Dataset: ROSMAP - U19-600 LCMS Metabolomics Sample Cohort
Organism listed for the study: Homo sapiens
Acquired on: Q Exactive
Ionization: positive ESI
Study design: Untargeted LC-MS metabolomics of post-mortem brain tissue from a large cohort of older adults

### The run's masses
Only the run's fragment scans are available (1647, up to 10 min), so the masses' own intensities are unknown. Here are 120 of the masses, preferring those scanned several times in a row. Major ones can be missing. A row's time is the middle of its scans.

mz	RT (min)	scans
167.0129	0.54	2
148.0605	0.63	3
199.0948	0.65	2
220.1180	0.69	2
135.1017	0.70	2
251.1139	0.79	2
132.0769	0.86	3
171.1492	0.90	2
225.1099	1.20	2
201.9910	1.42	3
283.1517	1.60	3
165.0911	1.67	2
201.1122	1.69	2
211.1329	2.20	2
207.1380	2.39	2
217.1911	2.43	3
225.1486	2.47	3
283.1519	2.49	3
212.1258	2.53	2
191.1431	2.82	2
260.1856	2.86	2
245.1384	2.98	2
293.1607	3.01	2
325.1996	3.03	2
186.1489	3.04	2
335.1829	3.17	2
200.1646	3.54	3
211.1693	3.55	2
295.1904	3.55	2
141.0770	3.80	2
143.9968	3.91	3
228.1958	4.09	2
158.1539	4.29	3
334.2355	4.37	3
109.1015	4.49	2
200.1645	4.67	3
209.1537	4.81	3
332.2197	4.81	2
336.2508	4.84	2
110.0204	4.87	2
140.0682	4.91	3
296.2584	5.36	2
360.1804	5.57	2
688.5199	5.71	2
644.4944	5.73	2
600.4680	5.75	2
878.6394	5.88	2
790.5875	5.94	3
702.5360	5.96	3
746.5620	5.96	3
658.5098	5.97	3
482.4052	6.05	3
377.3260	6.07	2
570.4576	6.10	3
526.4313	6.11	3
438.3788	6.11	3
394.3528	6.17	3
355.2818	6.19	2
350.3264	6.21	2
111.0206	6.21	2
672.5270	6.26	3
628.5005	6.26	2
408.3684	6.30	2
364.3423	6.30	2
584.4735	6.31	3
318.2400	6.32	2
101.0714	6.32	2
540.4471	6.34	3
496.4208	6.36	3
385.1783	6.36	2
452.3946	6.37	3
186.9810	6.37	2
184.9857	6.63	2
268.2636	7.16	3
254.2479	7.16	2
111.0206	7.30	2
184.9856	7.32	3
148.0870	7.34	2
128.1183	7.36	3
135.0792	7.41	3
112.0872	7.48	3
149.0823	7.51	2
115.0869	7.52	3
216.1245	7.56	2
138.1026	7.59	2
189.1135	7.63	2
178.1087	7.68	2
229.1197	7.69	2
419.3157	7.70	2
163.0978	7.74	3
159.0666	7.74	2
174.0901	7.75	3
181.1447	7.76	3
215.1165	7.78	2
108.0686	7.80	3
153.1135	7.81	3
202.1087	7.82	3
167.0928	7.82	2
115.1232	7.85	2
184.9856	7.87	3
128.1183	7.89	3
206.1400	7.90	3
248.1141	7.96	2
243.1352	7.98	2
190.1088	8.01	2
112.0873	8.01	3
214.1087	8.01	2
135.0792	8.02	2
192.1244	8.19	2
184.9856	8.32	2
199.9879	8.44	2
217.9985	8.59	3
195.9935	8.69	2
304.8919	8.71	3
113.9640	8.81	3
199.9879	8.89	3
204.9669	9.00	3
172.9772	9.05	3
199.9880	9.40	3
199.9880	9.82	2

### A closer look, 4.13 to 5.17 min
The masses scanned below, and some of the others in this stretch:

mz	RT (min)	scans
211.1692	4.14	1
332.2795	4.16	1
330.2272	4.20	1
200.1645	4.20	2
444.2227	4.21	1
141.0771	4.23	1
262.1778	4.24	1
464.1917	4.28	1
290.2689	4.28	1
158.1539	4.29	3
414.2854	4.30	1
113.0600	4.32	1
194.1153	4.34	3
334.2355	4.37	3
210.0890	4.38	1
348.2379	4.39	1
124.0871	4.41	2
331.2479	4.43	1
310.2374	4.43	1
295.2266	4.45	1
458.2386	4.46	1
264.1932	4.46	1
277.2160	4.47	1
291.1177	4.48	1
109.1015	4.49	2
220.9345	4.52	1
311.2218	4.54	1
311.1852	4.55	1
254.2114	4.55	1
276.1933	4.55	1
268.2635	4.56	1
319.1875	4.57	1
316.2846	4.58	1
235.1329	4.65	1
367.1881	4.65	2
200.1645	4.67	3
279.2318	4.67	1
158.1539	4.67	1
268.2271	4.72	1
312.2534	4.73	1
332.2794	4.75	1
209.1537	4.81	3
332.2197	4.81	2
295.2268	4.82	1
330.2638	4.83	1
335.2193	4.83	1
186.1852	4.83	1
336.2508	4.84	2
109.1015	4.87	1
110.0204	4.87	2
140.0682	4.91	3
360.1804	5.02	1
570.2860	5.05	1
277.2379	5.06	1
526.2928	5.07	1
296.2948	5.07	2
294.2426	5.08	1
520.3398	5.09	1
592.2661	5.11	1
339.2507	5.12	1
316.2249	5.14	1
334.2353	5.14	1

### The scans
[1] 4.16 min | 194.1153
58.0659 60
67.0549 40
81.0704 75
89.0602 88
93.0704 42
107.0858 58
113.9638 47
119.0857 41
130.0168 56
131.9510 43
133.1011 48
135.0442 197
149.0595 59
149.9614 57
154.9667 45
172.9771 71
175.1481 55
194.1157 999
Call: Composition C9H17NNaO2+; not identified further. This ion alone may not settle the call.

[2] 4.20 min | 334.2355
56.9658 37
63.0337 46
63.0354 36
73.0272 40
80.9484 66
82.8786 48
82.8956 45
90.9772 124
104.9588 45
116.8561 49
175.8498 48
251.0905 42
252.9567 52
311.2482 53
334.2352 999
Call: Ion formula probably C18H33NNaO3+. This scan alone may not settle the call.

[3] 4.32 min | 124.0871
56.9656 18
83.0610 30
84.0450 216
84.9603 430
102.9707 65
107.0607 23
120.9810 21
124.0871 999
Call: Ion formula probably C6H10N3+. This scan alone may not settle the call.

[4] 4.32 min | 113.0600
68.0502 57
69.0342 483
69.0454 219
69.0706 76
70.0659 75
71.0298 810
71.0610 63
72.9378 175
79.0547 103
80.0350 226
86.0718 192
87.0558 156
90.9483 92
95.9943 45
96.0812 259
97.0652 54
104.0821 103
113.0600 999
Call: Ion formula probably C6H9O2+. May be an in-source fragment. Some main peaks are unassigned, so the spectrum may be mixed.

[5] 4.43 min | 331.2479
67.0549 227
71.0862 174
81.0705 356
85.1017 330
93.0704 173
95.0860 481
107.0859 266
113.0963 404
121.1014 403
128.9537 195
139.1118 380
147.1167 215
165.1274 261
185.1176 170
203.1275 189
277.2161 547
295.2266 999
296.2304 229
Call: Likely formula C18H34O5 ([M+H]+, ion C18H35O5+). Estimated probability 0.97.
Peak formulas, by exact mass:
  m/z 295.2266 C18H31O3+ (loss of 2 H2O)
  m/z 277.2161 C18H29O2+ (loss of 3 H2O)
  m/z 203.1275 C10H19O4+
  m/z 185.1176 C10H17O3+
  m/z 165.1274 C11H17O+
  m/z 147.1167 C11H15+
  m/z 139.1118 C9H15O+
  m/z 121.1014 C9H13+
  m/z 113.0963 C7H13O+
  m/z 107.0859 C8H11+
  m/z 95.0860 C7H11+
  m/z 93.0704 C7H9+
  m/z 85.1017 C6H13+
  m/z 81.0705 C6H9+
  m/z 71.0862 C5H11+
  m/z 67.0549 C5H7+

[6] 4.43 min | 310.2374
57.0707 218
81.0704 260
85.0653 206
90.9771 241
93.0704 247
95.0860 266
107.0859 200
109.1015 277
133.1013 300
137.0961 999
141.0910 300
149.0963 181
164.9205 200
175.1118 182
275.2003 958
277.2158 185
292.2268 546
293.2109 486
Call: Composition C18H32NO3+; not identified further. Estimated probability 0.99.
Peak formulas, by exact mass:
  m/z 293.2109 C18H29O3+ (loss of NH3)
  m/z 275.2003 C18H27O2+ (loss of H2O + NH3)
  m/z 149.0963 C10H13O+
  m/z 141.0910 C8H13O2+
  m/z 137.0961 C9H13O+
  m/z 133.1013 C10H13+
  m/z 109.1015 C8H13+
  m/z 107.0859 C8H11+
  m/z 95.0860 C7H11+
  m/z 93.0704 C7H9+
  m/z 85.0653 C5H9O+
  m/z 81.0704 C6H9+
  m/z 57.0707 C4H9+

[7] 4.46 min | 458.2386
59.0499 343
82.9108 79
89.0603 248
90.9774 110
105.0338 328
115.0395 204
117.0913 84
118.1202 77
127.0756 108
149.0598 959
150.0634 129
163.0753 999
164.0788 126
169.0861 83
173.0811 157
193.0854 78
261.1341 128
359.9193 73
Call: Likely formula C22H32O9 ([M+NH4]+, ion C22H36NO9+). Estimated probability 0.94. Class: Benzene and substituted derivatives.
Peak formulas, by exact mass:
  m/z 261.1341 C12H21O6+
  m/z 173.0811 C8H13O4+
  m/z 169.0861 C9H13O3+
  m/z 163.0753 C10H11O2+
  m/z 149.0598 C9H9O2+
  m/z 127.0756 C7H11O2+
  m/z 117.0913 C6H13O2+
  m/z 115.0395 C5H7O3+
  m/z 105.0338 C7H5O+
  m/z 89.0603 C4H9O2+
  m/z 59.0499 C3H7O+

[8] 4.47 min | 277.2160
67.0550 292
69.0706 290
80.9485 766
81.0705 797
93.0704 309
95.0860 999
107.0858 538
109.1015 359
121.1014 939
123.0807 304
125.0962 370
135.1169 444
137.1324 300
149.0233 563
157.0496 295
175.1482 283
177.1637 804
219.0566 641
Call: Composition C18H29O2+; not identified further. Estimated probability 1.00.
Peak formulas, by exact mass:
  m/z 177.1637 C13H21+
  m/z 175.1482 C13H19+
  m/z 137.1324 C10H17+
  m/z 135.1169 C10H15+
  m/z 125.0962 C8H13O+
  m/z 123.0807 C8H11O+
  m/z 121.1014 C9H13+
  m/z 109.1015 C8H13+
  m/z 107.0858 C8H11+
  m/z 95.0860 C7H11+
  m/z 93.0704 C7H9+
  m/z 81.0705 C6H9+
  m/z 69.0706 C5H9+
  m/z 67.0550 C5H7+

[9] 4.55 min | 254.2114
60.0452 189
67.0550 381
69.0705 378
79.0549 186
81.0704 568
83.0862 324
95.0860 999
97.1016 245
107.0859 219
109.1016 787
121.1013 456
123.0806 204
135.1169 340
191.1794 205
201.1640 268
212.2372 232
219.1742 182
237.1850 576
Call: Composition C15H28NO2+; not identified further. Estimated probability 1.00.
Peak formulas, by exact mass:
  m/z 237.1850 C15H25O2+ (loss of NH3)
  m/z 219.1742 C15H23O+ (loss of H2O + NH3)
  m/z 201.1640 C15H21+ (loss of 2 H2O + NH3)
  m/z 191.1794 C14H23+ (loss of CH5NO2)
  m/z 135.1169 C10H15+
  m/z 123.0806 C8H11O+
  m/z 121.1013 C9H13+
  m/z 109.1016 C8H13+
  m/z 107.0859 C8H11+
  m/z 97.1016 C7H13+
  m/z 95.0860 C7H11+
  m/z 83.0862 C6H11+
  m/z 81.0704 C6H9+
  m/z 79.0549 C6H7+
  m/z 69.0705 C5H9+
  m/z 67.0550 C5H7+

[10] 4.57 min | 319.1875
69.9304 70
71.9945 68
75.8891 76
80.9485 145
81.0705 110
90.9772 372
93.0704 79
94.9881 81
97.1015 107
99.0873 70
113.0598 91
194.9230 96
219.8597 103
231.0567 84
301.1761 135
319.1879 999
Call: Small ions: 113.0598 C6H9O2+, 97.1015 C7H13+, 93.0704 C7H9+, 81.0705 C6H9+.

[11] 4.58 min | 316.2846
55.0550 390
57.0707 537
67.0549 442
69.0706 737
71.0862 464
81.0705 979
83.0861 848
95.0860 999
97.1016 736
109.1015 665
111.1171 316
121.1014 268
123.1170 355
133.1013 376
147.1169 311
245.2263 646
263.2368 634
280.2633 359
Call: Composition C18H38NO3+; not identified further. Estimated probability 1.00.
Peak formulas, by exact mass:
  m/z 280.2633 C18H34NO+ (loss of 2 H2O)
  m/z 263.2368 C18H31O+ (loss of 2 H2O + NH3)
  m/z 245.2263 C18H29+
  m/z 147.1169 C11H15+
  m/z 133.1013 C10H13+
  m/z 123.1170 C9H15+
  m/z 121.1014 C9H13+
  m/z 111.1171 C8H15+
  m/z 109.1015 C8H13+
  m/z 97.1016 C7H13+
  m/z 95.0860 C7H11+
  m/z 83.0861 C6H11+
  m/z 81.0705 C6H9+
  m/z 71.0862 C5H11+
  m/z 69.0706 C5H9+
  m/z 67.0549 C5H7+
  m/z 57.0707 C4H9+
  m/z 55.0550 C4H7+

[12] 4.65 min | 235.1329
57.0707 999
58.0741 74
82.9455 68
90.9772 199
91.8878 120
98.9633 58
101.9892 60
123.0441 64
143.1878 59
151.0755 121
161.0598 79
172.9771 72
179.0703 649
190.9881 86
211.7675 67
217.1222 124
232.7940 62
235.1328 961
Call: Likely formula C14H18O3 ([M+H]+, ion C14H19O3+). Estimated probability 0.94.
Peak formulas, by exact mass:
  m/z 235.1328 precursor
  m/z 217.1222 C14H17O2+ (loss of H2O)
  m/z 179.0703 C10H11O3+ (loss of C4H8)
  m/z 161.0598 C10H9O2+ (loss of C4H10O)
  m/z 151.0755 C9H11O2+ (loss of C5H8O)
  m/z 123.0441 C7H7O2+
  m/z 57.0707 C4H9+
Ranked candidates for C14H18O3 [M+H]+:
  7-tert-butyl-5,8-dihydroxy-3,4-dihydro-2H-naphthalen-1-one, CC(C)(C)c1cc(O)c2c(c1O)C(=O)CCC2: 9%
  1-(3-acetyl-5-tert-butyl-2-hydroxyphenyl)ethanone, CC(=O)c1cc(C(C)(C)C)cc(C(C)=O)c1O: 4%
  CC(C)(C)c1cc(C(=O)O)c(O)c2c1CCC2: 4%
  none of these: 83%

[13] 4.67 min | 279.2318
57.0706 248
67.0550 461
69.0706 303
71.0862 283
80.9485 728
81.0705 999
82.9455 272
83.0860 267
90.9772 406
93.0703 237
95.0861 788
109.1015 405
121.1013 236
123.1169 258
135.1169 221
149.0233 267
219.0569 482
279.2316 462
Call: Composition C18H31O2+; not identified further. Estimated probability 1.00.
Peak formulas, by exact mass:
  m/z 279.2316 precursor
  m/z 135.1169 C10H15+
  m/z 123.1169 C9H15+
  m/z 121.1013 C9H13+
  m/z 109.1015 C8H13+
  m/z 95.0861 C7H11+
  m/z 93.0703 C7H9+
  m/z 83.0860 C6H11+
  m/z 81.0705 C6H9+
  m/z 71.0862 C5H11+
  m/z 69.0706 C5H9+
  m/z 67.0550 C5H7+
  m/z 57.0706 C4H9+

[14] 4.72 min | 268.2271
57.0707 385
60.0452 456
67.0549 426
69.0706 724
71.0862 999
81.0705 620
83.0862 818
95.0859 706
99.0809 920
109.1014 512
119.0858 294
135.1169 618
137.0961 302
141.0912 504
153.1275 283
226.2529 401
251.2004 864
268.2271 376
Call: Composition C16H30NO2+; not identified further. Estimated probability 0.96.
Peak formulas, by exact mass:
  m/z 268.2271 precursor
  m/z 251.2004 C16H27O2+ (loss of NH3)
  m/z 153.1275 C10H17O+
  m/z 141.0912 C8H13O2+
  m/z 137.0961 C9H13O+
  m/z 135.1169 C10H15+
  m/z 119.0858 C9H11+
  m/z 109.1014 C8H13+
  m/z 99.0809 C6H11O+
  m/z 95.0859 C7H11+
  m/z 83.0862 C6H11+
  m/z 81.0705 C6H9+
  m/z 71.0862 C5H11+
  m/z 69.0706 C5H9+
  m/z 67.0549 C5H7+
  m/z 60.0452 C2H6NO+
  m/z 57.0707 C4H9+

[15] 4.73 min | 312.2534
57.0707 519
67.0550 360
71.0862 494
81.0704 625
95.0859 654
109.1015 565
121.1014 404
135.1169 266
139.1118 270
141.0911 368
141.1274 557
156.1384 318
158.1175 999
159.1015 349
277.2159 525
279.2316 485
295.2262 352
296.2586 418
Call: Composition C18H34NO3+; not identified further. Estimated probability 1.00.
Peak formulas, by exact mass:
  m/z 277.2159 C18H29O2+ (loss of H2O + NH3)
  m/z 159.1015 C8H15O3+
  m/z 158.1175 C8H16NO2+
  m/z 156.1384 C9H18NO+
  m/z 141.1274 C9H17O+
  m/z 141.0911 C8H13O2+
  m/z 139.1118 C9H15O+
  m/z 135.1169 C10H15+
  m/z 121.1014 C9H13+
  m/z 109.1015 C8H13+
  m/z 95.0859 C7H11+
  m/z 81.0704 C6H9+
  m/z 71.0862 C5H11+
  m/z 67.0550 C5H7+
  m/z 57.0707 C4H9+

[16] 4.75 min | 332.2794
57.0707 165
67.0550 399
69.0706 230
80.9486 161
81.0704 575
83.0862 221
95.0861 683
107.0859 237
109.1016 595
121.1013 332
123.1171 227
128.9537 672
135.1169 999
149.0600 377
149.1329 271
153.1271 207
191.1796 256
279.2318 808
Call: Likely formula C18H34O4 ([M+NH4]+, ion C18H38NO4+). Estimated probability 0.92.
Peak formulas, by exact mass:
  m/z 279.2318 C18H31O2+ (loss of 2 H2O + NH3)
  m/z 153.1271 C10H17O+
  m/z 149.1329 C11H17+
  m/z 135.1169 C10H15+
  m/z 123.1171 C9H15+
  m/z 121.1013 C9H13+
  m/z 109.1016 C8H13+
  m/z 107.0859 C8H11+
  m/z 95.0861 C7H11+
  m/z 83.0862 C6H11+
  m/z 81.0704 C6H9+
  m/z 69.0706 C5H9+
  m/z 67.0550 C5H7+
  m/z 57.0707 C4H9+

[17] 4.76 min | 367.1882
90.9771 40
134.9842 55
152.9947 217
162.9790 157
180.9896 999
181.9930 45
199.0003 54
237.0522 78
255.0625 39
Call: Likely formula C16H31O7P ([M+H]+, ion C16H32O7P+). Estimated probability 0.94.
Peak formulas, by exact mass:
  m/z 237.0522 C8H14O6P+
  m/z 199.0003 C4H8O7P+
  m/z 180.9896 C4H6O6P+
  m/z 162.9790 C4H4O5P+
  m/z 152.9947 C3H6O5P+
  m/z 134.9842 C3H4O4P+
Ranked candidates for C16H31O7P [M+H]+:
  CCCCOC(=O)CC(C(=O)O)P(=O)(OCCCC)OCCCC (in silico): 7%
  CCCCOC(=O)CC(C(=O)OCCCC)P(=O)(OCC)OCC (in silico): 5%
  none of these: 88%

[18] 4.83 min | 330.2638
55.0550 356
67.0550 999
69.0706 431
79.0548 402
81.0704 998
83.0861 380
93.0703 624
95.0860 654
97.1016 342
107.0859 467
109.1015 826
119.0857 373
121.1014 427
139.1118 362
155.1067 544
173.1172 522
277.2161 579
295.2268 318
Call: Likely formula C18H32O4 ([M+NH4]+, ion C18H36NO4+). Estimated probability 0.99.
Peak formulas, by exact mass:
  m/z 295.2268 C18H31O3+ (loss of H2O + NH3)
  m/z 277.2161 C18H29O2+ (loss of 2 H2O + NH3)
  m/z 173.1172 C9H17O3+
  m/z 155.1067 C9H15O2+
  m/z 139.1118 C9H15O+
  m/z 121.1014 C9H13+
  m/z 119.0857 C9H11+
  m/z 109.1015 C8H13+
  m/z 107.0859 C8H11+
  m/z 97.1016 C7H13+
  m/z 95.0860 C7H11+
  m/z 93.0703 C7H9+
  m/z 83.0861 C6H11+
  m/z 81.0704 C6H9+
  m/z 79.0548 C6H7+
  m/z 69.0706 C5H9+
  m/z 67.0550 C5H7+
  m/z 55.0550 C4H7+

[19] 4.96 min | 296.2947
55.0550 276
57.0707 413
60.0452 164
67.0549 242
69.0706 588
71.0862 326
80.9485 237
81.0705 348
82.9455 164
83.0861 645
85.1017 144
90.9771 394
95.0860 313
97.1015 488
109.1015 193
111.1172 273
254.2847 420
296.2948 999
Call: Composition C19H38NO+; not identified further. Estimated probability 0.98.
Peak formulas, by exact mass:
  m/z 296.2948 precursor
  m/z 254.2847 C17H36N+ (loss of C2H2O)
  m/z 111.1172 C8H15+
  m/z 109.1015 C8H13+
  m/z 97.1015 C7H13+
  m/z 95.0860 C7H11+
  m/z 85.1017 C6H13+
  m/z 83.0861 C6H11+
  m/z 81.0705 C6H9+
  m/z 71.0862 C5H11+
  m/z 69.0706 C5H9+
  m/z 67.0549 C5H7+
  m/z 60.0452 C2H6NO+
  m/z 57.0707 C4H9+
  m/z 55.0550 C4H7+

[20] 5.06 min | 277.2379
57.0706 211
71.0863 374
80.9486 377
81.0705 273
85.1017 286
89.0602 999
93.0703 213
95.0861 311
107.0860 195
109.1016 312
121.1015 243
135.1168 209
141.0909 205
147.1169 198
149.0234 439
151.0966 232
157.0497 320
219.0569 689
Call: Likely formula C15H32O4 ([M+H]+, ion C15H33O4+). Estimated probability 0.92.
Peak formulas, by exact mass:
  m/z 151.0966 C6H15O4+
  m/z 147.1169 C11H15+
  m/z 141.0909 C8H13O2+
  m/z 135.1168 C10H15+
  m/z 121.1015 C9H13+
  m/z 109.1016 C8H13+
  m/z 107.0860 C8H11+
  m/z 95.0861 C7H11+
  m/z 93.0703 C7H9+
  m/z 85.1017 C6H13+
  m/z 81.0705 C6H9+
  m/z 71.0863 C5H11+
  m/z 57.0706 C4H9+

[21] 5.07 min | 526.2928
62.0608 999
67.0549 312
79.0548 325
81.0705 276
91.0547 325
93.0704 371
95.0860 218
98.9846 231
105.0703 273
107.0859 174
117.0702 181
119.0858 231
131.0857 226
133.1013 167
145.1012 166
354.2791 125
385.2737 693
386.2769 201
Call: Lipid: LPE 22:6 (C27H44NO7P, [M+H]+). The chain is known only by its carbons and double bonds.
Peak formulas, by exact mass:
  m/z 385.2737 C25H37O3+
  m/z 354.2791 C24H36NO+
  m/z 145.1012 C11H13+
  m/z 133.1013 C10H13+
  m/z 131.0857 C10H11+
  m/z 119.0858 C9H11+
  m/z 117.0702 C9H9+
  m/z 107.0859 C8H11+
  m/z 105.0703 C8H9+
  m/z 98.9846 H4O4P+
  m/z 95.0860 C7H11+
  m/z 93.0704 C7H9+
  m/z 91.0547 C7H7+
  m/z 81.0705 C6H9+
  m/z 79.0548 C6H7+
  m/z 67.0549 C5H7+
  m/z 62.0608 C2H8NO+

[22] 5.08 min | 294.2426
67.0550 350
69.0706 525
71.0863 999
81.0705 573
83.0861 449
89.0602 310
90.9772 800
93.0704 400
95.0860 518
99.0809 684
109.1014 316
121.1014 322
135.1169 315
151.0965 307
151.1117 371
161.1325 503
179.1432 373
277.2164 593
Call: Composition C18H32NO2+; not identified further. Estimated probability 1.00.
Peak formulas, by exact mass:
  m/z 277.2164 C18H29O2+ (loss of NH3)
  m/z 179.1432 C12H19O+
  m/z 161.1325 C12H17+
  m/z 151.1117 C10H15O+
  m/z 135.1169 C10H15+
  m/z 121.1014 C9H13+
  m/z 109.1014 C8H13+
  m/z 99.0809 C6H11O+
  m/z 95.0860 C7H11+
  m/z 93.0704 C7H9+
  m/z 83.0861 C6H11+
  m/z 81.0705 C6H9+
  m/z 71.0863 C5H11+
  m/z 69.0706 C5H9+
  m/z 67.0550 C5H7+

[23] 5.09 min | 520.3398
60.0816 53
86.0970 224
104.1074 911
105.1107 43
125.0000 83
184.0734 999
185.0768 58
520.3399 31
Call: lysophosphatidylcholine; LPC 18:2; C26H50NO7P; [M+H]+. The chain is known only by its carbons and double bonds.
Peak formulas, by exact mass:
  m/z 520.3399 precursor
  m/z 184.0734 C5H15NO4P+
  m/z 125.0000 C2H6O4P+
  m/z 104.1074 C5H14NO+
  m/z 86.0970 C5H12N+
  m/z 60.0816 C3H10N+

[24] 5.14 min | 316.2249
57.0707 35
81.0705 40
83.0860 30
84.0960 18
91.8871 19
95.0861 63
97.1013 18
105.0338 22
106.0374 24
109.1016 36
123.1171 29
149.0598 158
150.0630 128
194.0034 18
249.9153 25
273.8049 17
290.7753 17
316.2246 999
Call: Composition C18H31NNaO2+; not identified further. This ion alone may not settle the call. Estimated probability 0.98.
Peak formulas, by exact mass:
  m/z 316.2246 precursor
  m/z 149.0598 C9H9O2+
  m/z 123.1171 C9H15+
  m/z 109.1016 C8H13+
  m/z 105.0338 C7H5O+
  m/z 97.1013 C7H13+
  m/z 95.0861 C7H11+
  m/z 83.0860 C6H11+
  m/z 81.0705 C6H9+
  m/z 57.0707 C4H9+

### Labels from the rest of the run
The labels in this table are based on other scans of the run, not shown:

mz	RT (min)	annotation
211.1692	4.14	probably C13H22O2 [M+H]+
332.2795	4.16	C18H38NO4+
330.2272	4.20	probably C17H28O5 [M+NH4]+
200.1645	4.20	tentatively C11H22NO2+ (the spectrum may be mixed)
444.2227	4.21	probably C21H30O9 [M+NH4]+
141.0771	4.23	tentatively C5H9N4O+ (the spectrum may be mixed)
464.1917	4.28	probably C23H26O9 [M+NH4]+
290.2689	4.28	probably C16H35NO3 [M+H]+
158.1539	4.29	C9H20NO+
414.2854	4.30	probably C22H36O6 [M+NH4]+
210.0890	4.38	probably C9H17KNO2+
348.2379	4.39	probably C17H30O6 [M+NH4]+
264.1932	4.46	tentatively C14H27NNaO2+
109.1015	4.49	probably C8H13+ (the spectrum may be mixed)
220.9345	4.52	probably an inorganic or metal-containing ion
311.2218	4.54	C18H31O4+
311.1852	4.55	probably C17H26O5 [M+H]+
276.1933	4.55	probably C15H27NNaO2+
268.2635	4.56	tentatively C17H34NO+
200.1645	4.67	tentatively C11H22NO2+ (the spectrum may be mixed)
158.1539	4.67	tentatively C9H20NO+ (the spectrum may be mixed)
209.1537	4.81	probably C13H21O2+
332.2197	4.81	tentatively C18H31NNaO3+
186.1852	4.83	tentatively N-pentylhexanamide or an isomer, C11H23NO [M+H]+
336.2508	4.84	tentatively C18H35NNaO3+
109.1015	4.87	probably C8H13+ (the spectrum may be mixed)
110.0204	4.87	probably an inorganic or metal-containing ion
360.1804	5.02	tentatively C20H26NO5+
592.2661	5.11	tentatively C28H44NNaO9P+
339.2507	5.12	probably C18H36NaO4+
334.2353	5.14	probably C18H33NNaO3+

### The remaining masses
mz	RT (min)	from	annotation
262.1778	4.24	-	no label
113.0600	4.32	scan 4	tentatively C6H9O2+ (the spectrum may be mixed)
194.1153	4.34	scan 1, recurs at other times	probably C9H17NNaO2+ (perhaps background, or a peak's tail)
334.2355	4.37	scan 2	tentatively C18H33NNaO3+
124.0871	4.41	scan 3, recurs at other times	tentatively C6H10N3+ (perhaps background, or a peak's tail)
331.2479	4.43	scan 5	probably C18H34O5 [M+H]+
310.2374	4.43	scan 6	C18H32NO3+
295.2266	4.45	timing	probably [M+H-2H2O]+ of the molecule that gives 331.2479 (C18H34O5)
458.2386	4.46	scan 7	probably C22H32O9 [M+NH4]+
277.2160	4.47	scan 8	C18H29O2+
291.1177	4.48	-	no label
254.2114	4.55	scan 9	C15H28NO2+
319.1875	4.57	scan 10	no label
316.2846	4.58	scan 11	C18H38NO3+
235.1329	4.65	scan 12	probably C14H18O3 [M+H]+
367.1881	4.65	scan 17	probably C16H31O7P [M+H]+
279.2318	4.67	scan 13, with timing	probably [M+H-2H2O]+ of the molecule that gives 332.2794 (C18H34O4)
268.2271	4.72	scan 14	C16H30NO2+
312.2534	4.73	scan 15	C18H34NO3+
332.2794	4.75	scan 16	probably C18H34O4 [M+NH4]+
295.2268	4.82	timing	probably [M+H-H2O]+ of the molecule that gives 330.2638 (C18H32O4)
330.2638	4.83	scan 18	probably C18H32O4 [M+NH4]+
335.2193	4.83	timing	probably [M+Na]+ of the molecule that gives 330.2638 (C18H32O4)
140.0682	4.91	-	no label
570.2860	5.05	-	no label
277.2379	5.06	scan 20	probably C15H32O4 [M+H]+
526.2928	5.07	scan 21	LPE 22:6, C27H44NO7P [M+H]+
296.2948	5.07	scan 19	C19H38NO+
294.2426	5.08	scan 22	C18H32NO2+
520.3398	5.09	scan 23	LPC 18:2, C26H50NO7P [M+H]+
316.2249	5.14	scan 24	probably C18H31NNaO2+

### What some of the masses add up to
- At 4.43 min, 2 masses probably come from one molecule, C18H34O5: 331.2479 [M+H]+ and 295.2266 [M+H-2H2O]+.
- At 4.75 min, 2 masses probably come from one molecule, C18H34O4: 332.2794 [M+NH4]+ and 279.2318 [M+H-2H2O]+.
- At 4.83 min, 3 masses probably come from one molecule, C18H32O4: 330.2638 [M+NH4]+, 335.2193 [M+Na]+ and 295.2268 [M+H-H2O]+.